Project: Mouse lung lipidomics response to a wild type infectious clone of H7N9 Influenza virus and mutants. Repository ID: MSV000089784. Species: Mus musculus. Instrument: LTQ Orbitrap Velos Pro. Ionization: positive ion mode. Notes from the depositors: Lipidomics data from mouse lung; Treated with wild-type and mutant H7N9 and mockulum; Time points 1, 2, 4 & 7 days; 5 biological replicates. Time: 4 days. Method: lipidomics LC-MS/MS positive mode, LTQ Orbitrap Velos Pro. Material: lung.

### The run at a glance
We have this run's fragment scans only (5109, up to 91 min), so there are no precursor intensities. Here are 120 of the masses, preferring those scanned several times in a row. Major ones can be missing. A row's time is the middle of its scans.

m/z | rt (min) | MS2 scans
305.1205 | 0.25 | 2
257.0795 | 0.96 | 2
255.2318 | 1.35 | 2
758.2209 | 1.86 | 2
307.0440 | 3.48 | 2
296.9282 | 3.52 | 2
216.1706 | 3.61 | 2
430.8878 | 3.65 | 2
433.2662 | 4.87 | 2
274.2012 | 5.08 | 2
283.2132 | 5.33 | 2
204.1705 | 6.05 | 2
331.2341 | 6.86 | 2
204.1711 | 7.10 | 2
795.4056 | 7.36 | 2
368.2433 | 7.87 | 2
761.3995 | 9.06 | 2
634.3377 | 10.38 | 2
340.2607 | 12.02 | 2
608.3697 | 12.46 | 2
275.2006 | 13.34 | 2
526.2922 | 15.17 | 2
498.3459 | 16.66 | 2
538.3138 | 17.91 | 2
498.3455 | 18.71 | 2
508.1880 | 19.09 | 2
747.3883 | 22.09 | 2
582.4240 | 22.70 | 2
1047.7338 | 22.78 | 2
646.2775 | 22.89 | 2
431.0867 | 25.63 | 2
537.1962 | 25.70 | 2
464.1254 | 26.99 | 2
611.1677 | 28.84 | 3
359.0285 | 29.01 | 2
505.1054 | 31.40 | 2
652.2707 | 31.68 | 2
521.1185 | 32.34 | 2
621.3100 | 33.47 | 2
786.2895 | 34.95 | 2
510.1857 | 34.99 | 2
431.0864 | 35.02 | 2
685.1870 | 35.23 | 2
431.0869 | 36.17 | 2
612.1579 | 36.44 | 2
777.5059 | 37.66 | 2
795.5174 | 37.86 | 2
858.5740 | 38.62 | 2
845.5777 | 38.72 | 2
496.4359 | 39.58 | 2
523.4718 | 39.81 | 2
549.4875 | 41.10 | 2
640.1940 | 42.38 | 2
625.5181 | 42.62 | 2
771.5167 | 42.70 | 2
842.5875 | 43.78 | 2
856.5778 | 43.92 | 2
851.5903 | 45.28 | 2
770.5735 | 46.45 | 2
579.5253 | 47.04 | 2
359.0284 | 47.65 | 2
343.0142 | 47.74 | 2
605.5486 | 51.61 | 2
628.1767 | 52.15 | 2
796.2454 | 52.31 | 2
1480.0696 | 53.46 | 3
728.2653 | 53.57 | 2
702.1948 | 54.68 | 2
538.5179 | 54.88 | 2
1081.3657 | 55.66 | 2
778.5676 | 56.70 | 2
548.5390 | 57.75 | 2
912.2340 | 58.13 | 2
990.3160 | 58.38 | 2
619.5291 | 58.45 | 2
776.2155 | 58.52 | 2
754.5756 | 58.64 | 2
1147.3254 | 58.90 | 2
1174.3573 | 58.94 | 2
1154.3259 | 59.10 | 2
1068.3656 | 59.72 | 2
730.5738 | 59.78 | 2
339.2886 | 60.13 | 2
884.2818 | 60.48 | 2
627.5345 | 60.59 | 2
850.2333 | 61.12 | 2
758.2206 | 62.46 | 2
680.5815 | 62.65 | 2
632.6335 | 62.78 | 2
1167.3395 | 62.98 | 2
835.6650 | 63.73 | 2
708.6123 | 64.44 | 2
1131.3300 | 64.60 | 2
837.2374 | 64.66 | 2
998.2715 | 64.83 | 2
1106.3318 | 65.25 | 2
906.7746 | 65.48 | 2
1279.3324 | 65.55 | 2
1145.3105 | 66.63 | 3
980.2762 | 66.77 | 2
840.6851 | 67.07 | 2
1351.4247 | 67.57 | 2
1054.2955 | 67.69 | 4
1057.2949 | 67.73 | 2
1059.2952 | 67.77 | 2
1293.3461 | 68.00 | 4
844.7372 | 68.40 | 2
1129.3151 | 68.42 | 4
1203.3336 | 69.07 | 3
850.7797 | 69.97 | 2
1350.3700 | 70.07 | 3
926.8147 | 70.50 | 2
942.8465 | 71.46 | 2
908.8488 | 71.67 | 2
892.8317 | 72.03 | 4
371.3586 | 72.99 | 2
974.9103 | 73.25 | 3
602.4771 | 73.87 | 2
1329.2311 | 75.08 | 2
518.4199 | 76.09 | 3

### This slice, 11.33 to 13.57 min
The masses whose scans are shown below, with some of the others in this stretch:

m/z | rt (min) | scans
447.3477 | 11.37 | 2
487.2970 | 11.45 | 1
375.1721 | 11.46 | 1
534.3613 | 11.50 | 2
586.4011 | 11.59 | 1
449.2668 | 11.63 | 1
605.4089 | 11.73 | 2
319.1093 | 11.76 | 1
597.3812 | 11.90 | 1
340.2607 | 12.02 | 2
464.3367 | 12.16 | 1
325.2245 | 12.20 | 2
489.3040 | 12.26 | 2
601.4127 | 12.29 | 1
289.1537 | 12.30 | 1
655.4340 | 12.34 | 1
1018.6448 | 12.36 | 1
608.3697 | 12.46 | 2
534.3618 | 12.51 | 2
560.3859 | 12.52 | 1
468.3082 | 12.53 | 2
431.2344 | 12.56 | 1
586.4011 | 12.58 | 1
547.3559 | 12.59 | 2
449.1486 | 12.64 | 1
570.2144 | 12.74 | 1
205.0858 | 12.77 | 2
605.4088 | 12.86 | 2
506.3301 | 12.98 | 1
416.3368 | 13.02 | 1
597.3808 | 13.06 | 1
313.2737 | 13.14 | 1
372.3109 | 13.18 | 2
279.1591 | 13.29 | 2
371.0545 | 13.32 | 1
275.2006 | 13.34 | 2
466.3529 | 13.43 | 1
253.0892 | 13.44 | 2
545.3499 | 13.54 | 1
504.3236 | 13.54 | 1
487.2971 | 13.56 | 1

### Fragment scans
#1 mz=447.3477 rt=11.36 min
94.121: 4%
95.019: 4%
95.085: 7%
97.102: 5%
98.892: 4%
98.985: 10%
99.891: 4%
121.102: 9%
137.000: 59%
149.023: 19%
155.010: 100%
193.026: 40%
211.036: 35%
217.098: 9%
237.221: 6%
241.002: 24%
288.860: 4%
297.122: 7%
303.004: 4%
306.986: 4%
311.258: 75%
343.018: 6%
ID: By mass alone: 121.102 C9H13+, 95.085 C7H11+.

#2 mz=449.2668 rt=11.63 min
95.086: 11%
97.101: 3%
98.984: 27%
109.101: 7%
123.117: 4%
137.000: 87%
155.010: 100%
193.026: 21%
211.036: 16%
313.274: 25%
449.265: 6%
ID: By mass alone: 109.101 C8H13+, 95.086 C7H11+. Formula candidates: C22H42O7P+, score 0.15.

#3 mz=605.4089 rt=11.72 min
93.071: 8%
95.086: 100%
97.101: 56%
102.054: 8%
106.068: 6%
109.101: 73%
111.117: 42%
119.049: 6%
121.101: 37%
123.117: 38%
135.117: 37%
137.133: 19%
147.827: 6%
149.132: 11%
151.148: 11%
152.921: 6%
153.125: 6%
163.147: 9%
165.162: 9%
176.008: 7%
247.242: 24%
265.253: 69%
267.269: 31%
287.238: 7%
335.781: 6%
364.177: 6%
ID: Formula candidates: C41H53N2O2+, score 0.68. If right, neutral C41H52N2O2, [M+H]+. Under C41H53N2O2+: fragments: 287.238 C20H31O+, 267.269 C18H35O+, 265.253 C18H33O+, 247.242 C18H31+, 163.147 C12H19+, 151.148 C11H19+, 149.132 C11H17+, 137.133 C10H17+, 135.117 C10H15+, 123.117 C9H15+, 121.101 C9H13+, 119.049 C8H7O+, 111.117 C8H15+, 109.101 C8H13+, 102.054 C4H8NO2+, 97.101 C7H13+, 95.086 C7H11+, 93.071 C7H9+.

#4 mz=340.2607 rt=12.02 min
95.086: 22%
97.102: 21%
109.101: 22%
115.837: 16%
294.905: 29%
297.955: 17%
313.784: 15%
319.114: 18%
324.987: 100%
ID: By mass alone: 109.101 C8H13+, 97.102 C7H13+, 95.086 C7H11+.

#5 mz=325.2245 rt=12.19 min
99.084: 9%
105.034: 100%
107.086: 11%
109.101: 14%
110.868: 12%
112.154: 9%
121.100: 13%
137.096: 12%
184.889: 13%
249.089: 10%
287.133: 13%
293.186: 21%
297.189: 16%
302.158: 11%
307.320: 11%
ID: By mass alone: 137.096 C9H13O+, 109.101 C8H13+.

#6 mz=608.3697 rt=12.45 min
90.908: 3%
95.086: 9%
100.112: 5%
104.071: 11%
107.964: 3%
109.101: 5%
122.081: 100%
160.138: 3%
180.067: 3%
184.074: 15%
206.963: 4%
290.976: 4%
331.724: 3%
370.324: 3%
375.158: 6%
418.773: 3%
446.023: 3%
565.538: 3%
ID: By mass alone: 122.081 C4H12NO3+, 109.101 C8H13+, 104.071 C4H10NO2+, 100.112 C6H14N+, 95.086 C7H11+.

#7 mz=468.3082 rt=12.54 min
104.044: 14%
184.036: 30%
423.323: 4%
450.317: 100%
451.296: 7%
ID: Best ion formula, uncertain: C22H47NO7P+. Some main peaks are unassigned, so the spectrum may be mixed.

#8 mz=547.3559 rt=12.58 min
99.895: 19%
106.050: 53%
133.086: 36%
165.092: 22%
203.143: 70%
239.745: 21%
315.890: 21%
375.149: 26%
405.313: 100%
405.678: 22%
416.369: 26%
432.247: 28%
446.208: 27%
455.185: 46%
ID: By mass alone: 133.086 C6H13O3+, 106.050 C3H8NO3+.

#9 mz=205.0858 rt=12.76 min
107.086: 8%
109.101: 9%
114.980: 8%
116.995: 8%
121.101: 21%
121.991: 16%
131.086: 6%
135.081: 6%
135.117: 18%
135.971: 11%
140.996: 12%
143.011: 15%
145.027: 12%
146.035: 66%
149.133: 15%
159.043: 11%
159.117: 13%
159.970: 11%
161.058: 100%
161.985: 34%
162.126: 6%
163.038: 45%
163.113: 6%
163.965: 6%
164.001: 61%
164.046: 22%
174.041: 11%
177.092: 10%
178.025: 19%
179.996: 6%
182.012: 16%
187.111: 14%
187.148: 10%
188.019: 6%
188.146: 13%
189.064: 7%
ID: Best ion formula, uncertain: C12H13O3+. This spectrum alone may not be enough to confirm it.

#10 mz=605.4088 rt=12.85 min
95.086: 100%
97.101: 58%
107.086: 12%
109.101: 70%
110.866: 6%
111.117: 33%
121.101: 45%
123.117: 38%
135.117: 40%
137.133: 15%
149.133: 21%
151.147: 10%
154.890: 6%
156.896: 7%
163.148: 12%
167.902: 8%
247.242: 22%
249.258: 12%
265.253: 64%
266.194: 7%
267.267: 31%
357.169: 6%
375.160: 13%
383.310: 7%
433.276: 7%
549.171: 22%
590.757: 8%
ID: By mass alone: 163.148 C12H19+, 149.133 C11H17+, 137.133 C10H17+, 135.117 C10H15+, 123.117 C9H15+, 121.101 C9H13+, 111.117 C8H15+, 109.101 C8H13+, 107.086 C8H11+, 97.101 C7H13+, 95.086 C7H11+.

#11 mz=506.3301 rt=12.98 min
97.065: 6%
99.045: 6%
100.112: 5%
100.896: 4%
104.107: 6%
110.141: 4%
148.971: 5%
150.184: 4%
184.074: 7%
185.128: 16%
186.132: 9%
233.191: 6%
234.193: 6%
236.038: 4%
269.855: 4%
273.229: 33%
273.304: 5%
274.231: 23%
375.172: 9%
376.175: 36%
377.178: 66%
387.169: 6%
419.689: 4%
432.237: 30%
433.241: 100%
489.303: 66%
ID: Precursor loses NH3 to 489.303. By mass alone: 104.107 C5H14NO+, 100.112 C6H14N+, 99.045 C5H7O2+, 97.065 C6H9O+.

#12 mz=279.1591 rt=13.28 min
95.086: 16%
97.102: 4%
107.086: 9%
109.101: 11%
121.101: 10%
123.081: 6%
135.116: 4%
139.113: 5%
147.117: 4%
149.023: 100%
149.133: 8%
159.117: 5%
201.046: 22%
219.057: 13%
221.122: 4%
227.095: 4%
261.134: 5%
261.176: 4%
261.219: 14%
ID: Ion C16H23O4+, likely [M+H]+ of C16H22O4; structure open. Estimated probability 0.81. Class: Benzene and substituted derivatives.
Peak assignments: 159.117 = C12H15+ | 149.133 = C11H17+ | 149.023 = C8H5O3+ | 147.117 = C11H15+ | 139.113 = C9H15O+ | 123.081 = C8H11O+ | 121.101 = C9H13+ | 109.101 = C8H13+ | 107.086 = C8H11+ | 97.102 = C7H13+ | 95.086 = C7H11+
Ranked candidates for C16H22O4 [M+H]+: Dibutyl phthalate, CCCCOC(=O)c1ccccc1C(=O)OCCCC 9% | Diisobutyl phthalate, CC(C)COC(=O)c1ccccc1C(=O)OCC(C)C 4% | not listed 87%

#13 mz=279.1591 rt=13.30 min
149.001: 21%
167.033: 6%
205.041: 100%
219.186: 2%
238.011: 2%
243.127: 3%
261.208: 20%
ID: The ion is C16H23O4+. A better scan would help confirm this. Some main peaks are unassigned, so the spectrum may be mixed.

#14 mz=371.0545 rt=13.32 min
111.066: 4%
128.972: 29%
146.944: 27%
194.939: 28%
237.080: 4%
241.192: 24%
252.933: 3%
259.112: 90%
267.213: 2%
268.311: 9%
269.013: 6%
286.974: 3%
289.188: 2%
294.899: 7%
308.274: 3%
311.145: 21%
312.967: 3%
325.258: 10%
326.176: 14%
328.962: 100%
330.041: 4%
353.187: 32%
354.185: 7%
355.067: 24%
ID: Likely metal adduct ion. A better scan would help confirm this. Estimated probability 0.74.

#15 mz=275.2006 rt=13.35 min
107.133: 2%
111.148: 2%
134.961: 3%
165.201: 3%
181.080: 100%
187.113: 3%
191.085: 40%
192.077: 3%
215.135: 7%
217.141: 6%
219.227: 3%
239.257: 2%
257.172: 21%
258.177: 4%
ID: The ion is C18H27O2+. A better scan would help confirm this. Some main peaks are unassigned, so the spectrum may be mixed.

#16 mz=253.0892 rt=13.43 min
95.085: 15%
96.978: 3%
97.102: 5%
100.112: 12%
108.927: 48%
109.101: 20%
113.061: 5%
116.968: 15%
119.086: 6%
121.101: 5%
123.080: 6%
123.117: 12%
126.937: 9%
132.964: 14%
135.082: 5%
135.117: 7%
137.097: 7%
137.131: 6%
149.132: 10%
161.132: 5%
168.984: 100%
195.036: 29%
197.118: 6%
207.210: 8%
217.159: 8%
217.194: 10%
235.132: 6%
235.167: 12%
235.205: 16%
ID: By mass alone: 137.097 C9H13O+, 135.117 C10H15+, 123.117 C9H15+, 119.086 C9H11+, 109.101 C8H13+, 95.085 C7H11+.

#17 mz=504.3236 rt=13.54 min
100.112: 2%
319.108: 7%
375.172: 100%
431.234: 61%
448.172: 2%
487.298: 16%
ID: Best ion formula, uncertain: C29H47NO4P+. Estimated probability 0.59.
Peak assignments: 487.298 = C29H44O4P+ (NH3 lost) | 431.234 = C25H36O4P+ (C4H11N lost) | 375.172 = C21H28O4P+
Ranked candidates for C29H43O4P [M+NH4]+: CC(C)(C)c1cc2c(c(C(C)(C)C)c1)OP(=O)(O)Oc1c(cc(C(C)(C)C)cc1C(C)(C)C)C2 46% | not listed 54%

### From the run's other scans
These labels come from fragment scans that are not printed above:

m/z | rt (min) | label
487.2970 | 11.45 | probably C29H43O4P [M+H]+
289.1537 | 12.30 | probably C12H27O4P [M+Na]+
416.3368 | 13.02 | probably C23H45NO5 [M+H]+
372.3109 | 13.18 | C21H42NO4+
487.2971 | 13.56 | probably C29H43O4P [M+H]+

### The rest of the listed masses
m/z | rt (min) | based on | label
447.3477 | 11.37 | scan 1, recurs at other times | not assigned (perhaps background, or a peak's tail)
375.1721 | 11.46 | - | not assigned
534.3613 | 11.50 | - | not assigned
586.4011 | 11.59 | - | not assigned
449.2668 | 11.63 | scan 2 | not assigned
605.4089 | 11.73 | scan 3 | not assigned
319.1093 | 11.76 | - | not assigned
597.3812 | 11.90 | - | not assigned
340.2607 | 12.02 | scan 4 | not assigned
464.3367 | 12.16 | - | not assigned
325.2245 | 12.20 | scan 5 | not assigned
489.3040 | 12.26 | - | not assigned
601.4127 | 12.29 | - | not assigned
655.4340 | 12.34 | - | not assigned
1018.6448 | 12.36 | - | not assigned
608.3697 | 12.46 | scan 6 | not assigned
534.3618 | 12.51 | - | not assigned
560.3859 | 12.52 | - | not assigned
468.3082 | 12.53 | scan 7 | tentatively C22H47NO7P+ (the spectrum may be mixed)
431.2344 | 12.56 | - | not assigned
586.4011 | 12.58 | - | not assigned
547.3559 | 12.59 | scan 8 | not assigned
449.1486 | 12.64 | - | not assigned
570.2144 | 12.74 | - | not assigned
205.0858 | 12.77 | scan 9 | tentatively C12H13O3+
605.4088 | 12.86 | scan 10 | not assigned
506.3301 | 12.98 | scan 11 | not assigned
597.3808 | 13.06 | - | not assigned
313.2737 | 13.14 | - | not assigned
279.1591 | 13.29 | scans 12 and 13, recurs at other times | probably C16H22O4 [M+H]+ (perhaps background, or a peak's tail)
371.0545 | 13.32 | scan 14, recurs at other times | probably a metal adduct ion (perhaps background, or a peak's tail)
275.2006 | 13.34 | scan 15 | probably C18H27O2+ (the spectrum may be mixed)
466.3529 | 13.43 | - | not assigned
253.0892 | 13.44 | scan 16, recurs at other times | not assigned (perhaps background, or a peak's tail)
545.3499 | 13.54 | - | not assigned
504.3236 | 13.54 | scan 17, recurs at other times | tentatively C29H47NO4P+ (perhaps background, or a peak's tail)